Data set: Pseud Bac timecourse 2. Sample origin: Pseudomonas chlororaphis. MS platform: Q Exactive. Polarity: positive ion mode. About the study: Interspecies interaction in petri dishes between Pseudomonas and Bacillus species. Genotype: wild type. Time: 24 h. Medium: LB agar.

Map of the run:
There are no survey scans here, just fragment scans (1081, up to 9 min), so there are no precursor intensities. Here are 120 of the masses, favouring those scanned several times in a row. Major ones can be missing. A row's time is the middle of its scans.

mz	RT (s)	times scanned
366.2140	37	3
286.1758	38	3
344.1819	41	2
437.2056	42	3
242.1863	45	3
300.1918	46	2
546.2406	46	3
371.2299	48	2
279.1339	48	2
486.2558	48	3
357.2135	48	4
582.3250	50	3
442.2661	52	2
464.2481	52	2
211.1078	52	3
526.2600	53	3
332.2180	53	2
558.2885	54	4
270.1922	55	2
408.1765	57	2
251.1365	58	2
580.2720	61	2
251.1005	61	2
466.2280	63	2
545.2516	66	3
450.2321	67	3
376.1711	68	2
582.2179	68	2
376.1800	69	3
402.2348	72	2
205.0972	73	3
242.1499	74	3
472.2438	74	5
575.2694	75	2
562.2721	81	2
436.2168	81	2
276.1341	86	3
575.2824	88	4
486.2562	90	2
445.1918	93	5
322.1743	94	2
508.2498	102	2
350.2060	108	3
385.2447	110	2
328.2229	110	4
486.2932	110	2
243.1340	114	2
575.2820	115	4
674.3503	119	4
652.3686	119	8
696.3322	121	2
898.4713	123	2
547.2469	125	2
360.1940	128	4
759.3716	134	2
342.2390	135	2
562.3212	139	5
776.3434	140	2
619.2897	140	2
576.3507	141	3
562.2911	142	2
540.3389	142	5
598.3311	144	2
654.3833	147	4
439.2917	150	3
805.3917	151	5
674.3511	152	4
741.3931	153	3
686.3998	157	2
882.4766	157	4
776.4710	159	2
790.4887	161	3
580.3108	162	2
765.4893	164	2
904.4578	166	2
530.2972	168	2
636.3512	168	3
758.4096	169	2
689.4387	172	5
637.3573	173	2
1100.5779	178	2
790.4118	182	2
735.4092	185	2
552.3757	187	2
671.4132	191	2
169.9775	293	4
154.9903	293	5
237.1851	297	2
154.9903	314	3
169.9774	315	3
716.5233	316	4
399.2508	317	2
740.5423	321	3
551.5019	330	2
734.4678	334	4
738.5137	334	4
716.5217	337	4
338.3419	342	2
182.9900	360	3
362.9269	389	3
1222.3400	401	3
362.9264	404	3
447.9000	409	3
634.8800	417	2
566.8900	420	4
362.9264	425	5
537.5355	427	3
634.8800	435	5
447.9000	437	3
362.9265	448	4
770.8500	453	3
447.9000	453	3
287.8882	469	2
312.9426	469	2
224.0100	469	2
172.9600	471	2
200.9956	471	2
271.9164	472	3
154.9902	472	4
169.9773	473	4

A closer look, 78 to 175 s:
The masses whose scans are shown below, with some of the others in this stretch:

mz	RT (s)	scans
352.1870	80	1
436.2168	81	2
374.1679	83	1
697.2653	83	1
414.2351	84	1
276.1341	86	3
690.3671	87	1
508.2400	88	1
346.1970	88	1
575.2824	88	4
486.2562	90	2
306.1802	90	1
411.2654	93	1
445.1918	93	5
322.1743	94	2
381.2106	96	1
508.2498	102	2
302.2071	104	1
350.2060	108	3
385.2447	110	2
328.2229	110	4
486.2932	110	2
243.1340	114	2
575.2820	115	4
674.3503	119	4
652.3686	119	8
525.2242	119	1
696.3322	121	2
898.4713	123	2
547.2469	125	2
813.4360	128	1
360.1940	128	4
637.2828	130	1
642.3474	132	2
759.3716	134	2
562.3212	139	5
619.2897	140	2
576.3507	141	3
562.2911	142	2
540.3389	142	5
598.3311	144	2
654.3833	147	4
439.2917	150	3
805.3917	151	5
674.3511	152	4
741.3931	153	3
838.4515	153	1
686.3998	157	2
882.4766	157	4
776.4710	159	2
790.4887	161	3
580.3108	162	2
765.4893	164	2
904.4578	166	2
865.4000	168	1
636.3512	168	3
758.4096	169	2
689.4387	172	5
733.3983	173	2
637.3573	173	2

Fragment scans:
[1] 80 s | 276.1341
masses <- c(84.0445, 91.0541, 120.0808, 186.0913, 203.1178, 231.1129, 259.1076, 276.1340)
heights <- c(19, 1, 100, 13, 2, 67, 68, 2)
Ion formula C14H18N3O3+; adduct and structure open. Confidence 1.00.
Assigned peaks:
84.0445 C4H6NO+
120.0808 C8H10N+
186.0913 C12H12NO+
231.1129 C13H15N2O2+
259.1076 C14H15N2O3+
276.1340 precursor

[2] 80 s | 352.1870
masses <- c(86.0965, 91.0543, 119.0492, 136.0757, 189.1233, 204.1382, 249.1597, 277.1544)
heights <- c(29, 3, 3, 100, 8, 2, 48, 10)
[M+H]+ of C17H25N3O5; a weak lead is Tyr-Leu-Gly, CC(C)CC(NC(=O)C(N)Cc1ccc(O)cc1)C(=O)NCC(=O)O or something close to it. Confidence 0.53.
Assigned peaks:
86.0965 C5H12N+
136.0757 C8H10NO+
189.1233 C8H17N2O3+
249.1597 C14H21N2O2+
277.1544 C15H21N2O3+
Ranked candidates for C17H25N3O5 [M+H]+:
Tyr-Leu-Gly, CC(C)CC(NC(=O)C(N)Cc1ccc(O)cc1)C(=O)NCC(=O)O (40%)
Tyr-Ile-Gly, CCC(C)C(NC(=O)C(N)Cc1ccc(O)cc1)C(=O)NCC(=O)O (11%)
other (49%)

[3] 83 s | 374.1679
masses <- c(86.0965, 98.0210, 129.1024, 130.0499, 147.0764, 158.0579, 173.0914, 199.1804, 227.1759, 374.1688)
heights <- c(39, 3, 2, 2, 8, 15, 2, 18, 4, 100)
Comes out with scan 2, and the two masses fit one molecule, C17H25N3O5, as [M+H]+ there and [M+Na]+ here. So this ion is probably C17H25N3NaO5+.
Assigned peaks:
86.0965 C5H12N+
98.0210 C2H5NNaO2+
129.1024 C6H13N2O+
130.0499 C5H8NO3+
147.0764 C5H11N2O3+
158.0579 C8H9NNaO+
173.0914 C7H13N2O3+
199.1804 C11H23N2O+
227.1759 C12H23N2O2+
374.1688 precursor
Ranked candidates for C17H25N3O5 [M+Na]+:
Tyr-Leu-Gly, CC(C)CC(NC(=O)C(N)Cc1ccc(O)cc1)C(=O)NCC(=O)O (10%)
other (90%)

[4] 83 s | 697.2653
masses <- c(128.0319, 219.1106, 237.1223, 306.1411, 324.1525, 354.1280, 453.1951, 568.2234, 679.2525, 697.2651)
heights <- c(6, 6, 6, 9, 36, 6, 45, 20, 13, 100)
Likely formula C27H42N6O14 ([M+Na]+, ion C27H42N6NaO14+). Confidence 0.96.
Assigned peaks:
128.0319 C3H7NNaO3+
219.1106 C10H16N2NaO2+
237.1223 C10H15N5O2+•
306.1411 C10H20N5O6+
568.2234 C22H35N5NaO11+
679.2525 C27H40N6NaO13+
697.2651 precursor

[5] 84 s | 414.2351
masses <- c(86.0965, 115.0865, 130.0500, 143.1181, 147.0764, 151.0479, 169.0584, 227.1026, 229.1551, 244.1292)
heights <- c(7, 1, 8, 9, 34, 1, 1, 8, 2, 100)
Likely formula C18H31N5O6 ([M+H]+, ion C18H32N5O6+). Confidence 0.97.
Assigned peaks:
86.0965 C5H12N+
130.0500 C5H8NO3+
143.1181 C7H15N2O+
147.0764 C5H11N2O3+
227.1026 C10H15N2O4+
244.1292 C10H18N3O4+
Ranked candidates for C18H31N5O6 [M+H]+:
CC(C)CC(NC(=O)CN)C(=O)N1CCCC1C(=O)NC(CCC(N)=O)C(=O)O (in silico) (6%)
CCC(C)C(NC(=O)CN)C(=O)N1CCCC1C(=O)NC(CCC(N)=O)C(=O)O (in silico) (5%)
other (89%)

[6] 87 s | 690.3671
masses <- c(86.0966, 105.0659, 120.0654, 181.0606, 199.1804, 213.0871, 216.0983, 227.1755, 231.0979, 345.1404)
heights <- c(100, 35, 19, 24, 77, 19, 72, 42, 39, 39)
Likely formula C29H51N7O12 ([M+H]+, ion C29H52N7O12+). Confidence 1.00.
Assigned peaks:
86.0966 C5H12N+
105.0659 C3H9N2O2+
120.0654 C4H10NO3+
181.0606 C8H9N2O3+
199.1804 C11H23N2O+
213.0871 C9H13N2O4+
216.0983 C8H14N3O4+
227.1755 C12H23N2O2+
231.0979 C9H15N2O5+

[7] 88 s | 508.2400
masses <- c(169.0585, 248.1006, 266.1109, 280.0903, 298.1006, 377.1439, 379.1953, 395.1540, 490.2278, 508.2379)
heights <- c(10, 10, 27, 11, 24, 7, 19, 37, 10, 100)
Likely formula C21H35N5O8 ([M+Na]+, ion C21H35N5NaO8+). Confidence 0.94.
Assigned peaks:
169.0585 C5H10N2NaO3+
248.1006 C10H15N3NaO3+
266.1109 C10H17N3NaO4+
280.0903 C10H15N3NaO5+
377.1439 C15H22N4NaO6+
379.1953 C16H28N4NaO5+
395.1540 C15H24N4NaO7+
490.2278 C21H33N5NaO7+
508.2379 precursor

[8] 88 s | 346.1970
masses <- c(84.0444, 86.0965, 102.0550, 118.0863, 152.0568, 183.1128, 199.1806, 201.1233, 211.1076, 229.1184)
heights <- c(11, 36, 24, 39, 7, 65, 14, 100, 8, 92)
Likely formula C15H27N3O6 ([M+H]+, ion C15H28N3O6+). Confidence 1.00. Likely class: Polypeptides.
Assigned peaks:
84.0444 C4H6NO+
86.0965 C5H12N+
102.0550 C4H8NO2+
118.0863 C5H12NO2+
183.1128 C9H15N2O2+
199.1806 C11H23N2O+
201.1233 C9H17N2O3+
211.1076 C10H15N2O3+
229.1184 C10H17N2O4+
Ranked candidates for C15H27N3O6 [M+H]+:
Glu-Val-Val, CC(C)C(NC(=O)C(NC(=O)C(N)CCC(=O)O)C(C)C)C(=O)O (45%)
Val-Glu-Val, CC(C)C(N)C(=O)NC(CCC(=O)O)C(=O)NC(C(=O)O)C(C)C (4%)
Leu-Asp-Val, CC(C)CC(N)C(=O)NC(CC(=O)O)C(=O)NC(C(=O)O)C(C)C (3%)
other (48%)

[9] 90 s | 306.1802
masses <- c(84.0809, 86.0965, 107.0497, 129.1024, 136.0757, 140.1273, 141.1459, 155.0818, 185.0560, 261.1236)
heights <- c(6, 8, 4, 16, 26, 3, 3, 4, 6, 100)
Low-mass fragments fit 136.0757 C8H10NO+, 129.1024 C6H13N2O+, 86.0965 C5H12N+, 84.0809 C5H10N+. Tentative formulas, best first: C16H24N3O3+, score 0.24.

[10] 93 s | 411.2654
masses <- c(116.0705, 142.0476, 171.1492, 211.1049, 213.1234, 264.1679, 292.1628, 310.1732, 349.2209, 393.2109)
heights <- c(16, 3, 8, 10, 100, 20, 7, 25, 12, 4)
Low-mass fragments fit 171.1492 C9H19N2O+, 116.0705 C5H10NO2+.

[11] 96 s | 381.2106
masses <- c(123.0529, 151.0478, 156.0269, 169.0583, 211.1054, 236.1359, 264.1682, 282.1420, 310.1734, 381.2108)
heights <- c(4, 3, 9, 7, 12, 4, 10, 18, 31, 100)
Likely formula C16H30N4O5 ([M+Na]+, ion C16H30N4NaO5+). Another ion of the same compound would help confirm this. Confidence 0.80.
Assigned peaks:
123.0529 C4H8N2NaO+
151.0478 C5H8N2NaO2+
156.0269 C4H7NNaO4+
169.0583 C5H10N2NaO3+
211.1054 C8H16N2NaO3+
264.1682 C12H23N3NaO2+
282.1420 C11H21N3NaO4+
310.1734 C13H25N3NaO4+
381.2108 precursor

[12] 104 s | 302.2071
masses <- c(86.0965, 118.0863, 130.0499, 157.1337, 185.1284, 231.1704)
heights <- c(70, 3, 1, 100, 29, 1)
[M+H]+ of C14H27N3O4; a weak lead is Ala-Ile-Val, CCC(C)C(NC(=O)C(C)N)C(=O)NC(C(=O)O)C(C)C or something close to it. Confidence 0.59.
Assigned peaks:
86.0965 C5H12N+
157.1337 C8H17N2O+
185.1284 C9H17N2O2+

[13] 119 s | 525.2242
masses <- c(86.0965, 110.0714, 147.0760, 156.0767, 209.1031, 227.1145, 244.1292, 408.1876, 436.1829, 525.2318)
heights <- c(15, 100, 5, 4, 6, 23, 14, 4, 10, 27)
Low-mass fragments fit 110.0714 C5H8N3+, 86.0965 C5H12N+.

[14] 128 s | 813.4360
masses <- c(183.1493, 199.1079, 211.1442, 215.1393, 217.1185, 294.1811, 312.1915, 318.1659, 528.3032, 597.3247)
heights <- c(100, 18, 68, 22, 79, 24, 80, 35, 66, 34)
Likely formula C36H60N8O13 ([M+H]+, ion C36H61N8O13+). Confidence 0.96.
Assigned peaks:
183.1493 C10H19N2O+
199.1079 C9H15N2O3+
211.1442 C11H19N2O2+
215.1393 C10H19N2O3+
217.1185 C9H17N2O4+
294.1811 C15H24N3O3+
312.1915 C15H26N3O4+
318.1659 C13H24N3O6+

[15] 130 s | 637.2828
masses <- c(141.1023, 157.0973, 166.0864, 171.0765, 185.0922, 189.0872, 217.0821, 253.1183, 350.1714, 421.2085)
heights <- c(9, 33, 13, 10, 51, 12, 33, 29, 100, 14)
Likely formula C28H40N6O11 ([M+H]+, ion C28H41N6O11+). Confidence 0.99.
Assigned peaks:
141.1023 C7H13N2O+
157.0973 C7H13N2O2+
166.0864 C9H12NO2+
171.0765 C7H11N2O3+
185.0922 C8H13N2O3+
189.0872 C7H13N2O4+
217.0821 C8H13N2O5+
253.1183 C12H17N2O4+
350.1714 C17H24N3O5+
Ranked candidates for C28H40N6O11 [M+H]+:
CC(NC(=O)C(CC(=O)O)NC(=O)C(N)C(C)O)C(=O)N1CCCC1C(=O)NC(CO)C(=O)NC(Cc1ccccc1)C(=O)O (in silico) (10%)
other (90%)

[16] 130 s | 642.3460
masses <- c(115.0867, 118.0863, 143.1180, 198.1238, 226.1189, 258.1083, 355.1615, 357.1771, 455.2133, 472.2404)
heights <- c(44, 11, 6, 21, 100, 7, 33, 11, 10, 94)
Likely formula C28H47N7O10 ([M+H]+, ion C28H48N7O10+). Confidence 1.00.
Assigned peaks:
115.0867 C5H11N2O+
118.0863 C5H12NO2+
143.1180 C7H15N2O+
198.1238 C9H16N3O2+
226.1189 C10H16N3O3+
258.1083 C10H16N3O5+
455.2133 C20H31N4O8+
472.2404 C20H34N5O8+
Ranked candidates for C28H47N7O10 [M+H]+:
CCC(C)C(NC(=O)CN)C(=O)N1CCCC1C(=O)NC(CCC(N)=O)C(=O)NC(CCC(=O)O)C(=O)NC(C(=O)O)C(C)C (in silico) (10%)
other (90%)

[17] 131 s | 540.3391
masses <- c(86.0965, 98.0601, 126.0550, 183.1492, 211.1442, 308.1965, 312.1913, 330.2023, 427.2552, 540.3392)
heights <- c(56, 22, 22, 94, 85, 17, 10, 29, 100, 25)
Likely formula C26H45N5O7 ([M+H]+, ion C26H46N5O7+). Confidence 1.00. Likely class: Polypeptides.
Assigned peaks:
86.0965 C5H12N+
98.0601 C5H8NO+
126.0550 C6H8NO2+
183.1492 C10H19N2O+
211.1442 C11H19N2O2+
308.1965 C16H26N3O3+
312.1913 C15H26N3O4+
330.2023 C15H28N3O5+
427.2552 C20H35N4O6+
540.3392 precursor
Ranked candidates for C26H45N5O7 [M+H]+:
CCC(C)C(N)C(=O)N1CCCC1C(=O)N1CCCC1C(=O)NC(CC(C)C)C(=O)NC(C(=O)O)C(C)O (46%)
CCC(C)C(N)C(=O)N1CCCC1C(=O)N1CCCC1C(=O)NC(C(=O)NC(C(=O)O)C(C)O)C(C)CC (in silico) (4%)
CC(C)CC(N)C(=O)N1CCCC1C(=O)N1CCCC1C(=O)NC(CC(C)C)C(=O)NC(C(=O)O)C(C)O (in silico) (3%)
other (47%)

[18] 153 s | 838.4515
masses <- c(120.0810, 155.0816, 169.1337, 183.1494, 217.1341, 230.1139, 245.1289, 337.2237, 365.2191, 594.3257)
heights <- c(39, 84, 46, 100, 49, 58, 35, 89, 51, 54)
Low-mass fragments fit 169.1337 C9H17N2O+, 155.0816 C7H11N2O2+, 120.0810 C8H10N+.

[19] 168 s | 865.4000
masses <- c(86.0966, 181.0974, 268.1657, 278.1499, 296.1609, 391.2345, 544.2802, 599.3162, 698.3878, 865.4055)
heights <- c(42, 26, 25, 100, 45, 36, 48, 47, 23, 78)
Low-mass fragments fit 86.0966 C5H12N+.

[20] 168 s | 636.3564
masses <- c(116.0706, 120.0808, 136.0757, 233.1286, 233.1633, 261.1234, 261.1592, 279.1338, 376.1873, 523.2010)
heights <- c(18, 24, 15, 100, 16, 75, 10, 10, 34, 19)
Low-mass fragments fit 136.0757 C8H10NO+, 120.0808 C8H10N+, 116.0706 C5H10NO2+.

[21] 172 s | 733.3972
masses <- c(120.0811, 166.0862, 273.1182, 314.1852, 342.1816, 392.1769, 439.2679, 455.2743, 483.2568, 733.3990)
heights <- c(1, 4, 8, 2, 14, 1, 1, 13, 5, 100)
Low-mass fragments fit 120.0811 C8H10N+.

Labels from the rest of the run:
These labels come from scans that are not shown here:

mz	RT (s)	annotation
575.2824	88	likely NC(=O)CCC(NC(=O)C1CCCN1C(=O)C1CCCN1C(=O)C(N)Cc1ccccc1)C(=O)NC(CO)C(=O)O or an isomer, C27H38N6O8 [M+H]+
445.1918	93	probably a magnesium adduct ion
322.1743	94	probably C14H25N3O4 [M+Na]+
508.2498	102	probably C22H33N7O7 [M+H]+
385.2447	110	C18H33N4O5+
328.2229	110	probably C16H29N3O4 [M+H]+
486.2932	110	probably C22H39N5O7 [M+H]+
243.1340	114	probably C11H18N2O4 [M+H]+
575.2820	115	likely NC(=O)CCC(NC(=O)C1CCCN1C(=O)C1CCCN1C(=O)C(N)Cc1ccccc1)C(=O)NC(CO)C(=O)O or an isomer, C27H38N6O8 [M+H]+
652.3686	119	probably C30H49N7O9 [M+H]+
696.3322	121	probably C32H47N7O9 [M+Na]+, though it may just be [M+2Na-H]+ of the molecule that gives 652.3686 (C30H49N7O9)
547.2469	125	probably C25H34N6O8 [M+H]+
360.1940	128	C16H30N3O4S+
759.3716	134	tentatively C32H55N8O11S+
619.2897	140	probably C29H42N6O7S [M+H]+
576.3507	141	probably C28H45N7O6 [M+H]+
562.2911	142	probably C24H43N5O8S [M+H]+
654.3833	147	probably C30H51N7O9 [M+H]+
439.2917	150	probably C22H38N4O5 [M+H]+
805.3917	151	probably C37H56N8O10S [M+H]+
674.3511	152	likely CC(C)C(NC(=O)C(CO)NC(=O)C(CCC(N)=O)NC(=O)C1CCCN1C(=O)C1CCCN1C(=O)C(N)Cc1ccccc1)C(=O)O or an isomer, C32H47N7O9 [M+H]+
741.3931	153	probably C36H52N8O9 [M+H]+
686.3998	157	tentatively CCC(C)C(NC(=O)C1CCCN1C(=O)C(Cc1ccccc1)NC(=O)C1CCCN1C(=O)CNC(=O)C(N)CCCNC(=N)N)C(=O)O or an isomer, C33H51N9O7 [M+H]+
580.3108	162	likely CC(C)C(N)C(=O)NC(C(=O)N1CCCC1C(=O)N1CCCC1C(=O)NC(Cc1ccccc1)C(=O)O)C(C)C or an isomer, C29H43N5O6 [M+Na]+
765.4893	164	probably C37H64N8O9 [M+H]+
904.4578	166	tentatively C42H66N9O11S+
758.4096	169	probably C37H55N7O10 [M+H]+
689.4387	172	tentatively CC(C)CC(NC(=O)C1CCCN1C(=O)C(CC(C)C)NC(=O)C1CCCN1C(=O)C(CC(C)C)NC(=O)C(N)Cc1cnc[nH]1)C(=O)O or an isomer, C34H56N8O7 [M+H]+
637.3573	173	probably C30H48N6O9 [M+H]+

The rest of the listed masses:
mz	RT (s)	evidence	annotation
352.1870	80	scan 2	tentatively Tyr-Leu-Gly or an isomer, C17H25N3O5 [M+H]+
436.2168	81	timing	probably [M+Na]+ of the molecule that gives 414.2351 (C18H31N5O6)
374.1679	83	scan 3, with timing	probably [M+Na]+ of the molecule that gives 352.1870 (tentatively Tyr-Leu-Gly or an isomer)
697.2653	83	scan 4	probably C27H42N6O14 [M+Na]+
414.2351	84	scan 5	probably C18H31N5O6 [M+H]+
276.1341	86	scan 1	C14H18N3O3+
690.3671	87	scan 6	probably C29H51N7O12 [M+H]+
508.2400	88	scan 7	probably C21H35N5O8 [M+Na]+
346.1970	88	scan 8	probably C15H27N3O6 [M+H]+
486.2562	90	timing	probably [M+H]+ of the molecule that gives 508.2400 (C21H35N5O8)
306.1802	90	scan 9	unassigned
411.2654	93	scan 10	unassigned
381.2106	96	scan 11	probably C16H30N4O5 [M+Na]+
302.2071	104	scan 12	tentatively Ala-Ile-Val or an isomer, C14H27N3O4 [M+H]+
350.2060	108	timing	probably [M+Na]+ of the molecule that gives 328.2229 (C16H29N3O4)
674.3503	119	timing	probably [M+Na]+ of the molecule that gives 652.3686 (C30H49N7O9)
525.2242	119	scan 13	unassigned
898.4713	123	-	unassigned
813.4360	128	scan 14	probably C36H60N8O13 [M+H]+
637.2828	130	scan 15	probably C28H40N6O11 [M+H]+
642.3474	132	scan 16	probably C28H47N7O10 [M+H]+
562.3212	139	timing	probably [M+Na]+ of the molecule that gives 540.3389 (C26H45N5O7)
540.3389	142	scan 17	probably C26H45N5O7 [M+H]+
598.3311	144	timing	probably [M+Na]+ of the molecule that gives 576.3507 (C28H45N7O6)
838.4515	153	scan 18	unassigned
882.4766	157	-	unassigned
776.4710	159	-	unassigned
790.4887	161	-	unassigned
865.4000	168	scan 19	unassigned
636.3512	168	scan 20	unassigned
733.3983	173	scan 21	unassigned

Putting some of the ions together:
- At 80 s, 2 masses probably come from one molecule, tentatively Tyr-Leu-Gly or an isomer (C17H25N3O5): 352.1870 [M+H]+ and 374.1679 [M+Na]+.
- At 84 s, 2 masses probably come from one molecule, C18H31N5O6: 414.2351 [M+H]+ and 436.2168 [M+Na]+.
- At 88 s, 2 masses probably come from one molecule, C21H35N5O8: 508.2400 [M+Na]+ and 486.2562 [M+H]+.
- At 110 s, 2 masses probably come from one molecule, C16H29N3O4: 328.2229 [M+H]+ and 350.2060 [M+Na]+.
- At 119 s, 2 masses probably come from one molecule, C30H49N7O9: 652.3686 [M+H]+ and 674.3503 [M+Na]+.
- At 141 s, 2 masses probably come from one molecule, C28H45N7O6: 576.3507 [M+H]+ and 598.3311 [M+Na]+.
- At 142 s, 2 masses probably come from one molecule, C26H45N5O7: 540.3389 [M+H]+ and 562.3212 [M+Na]+.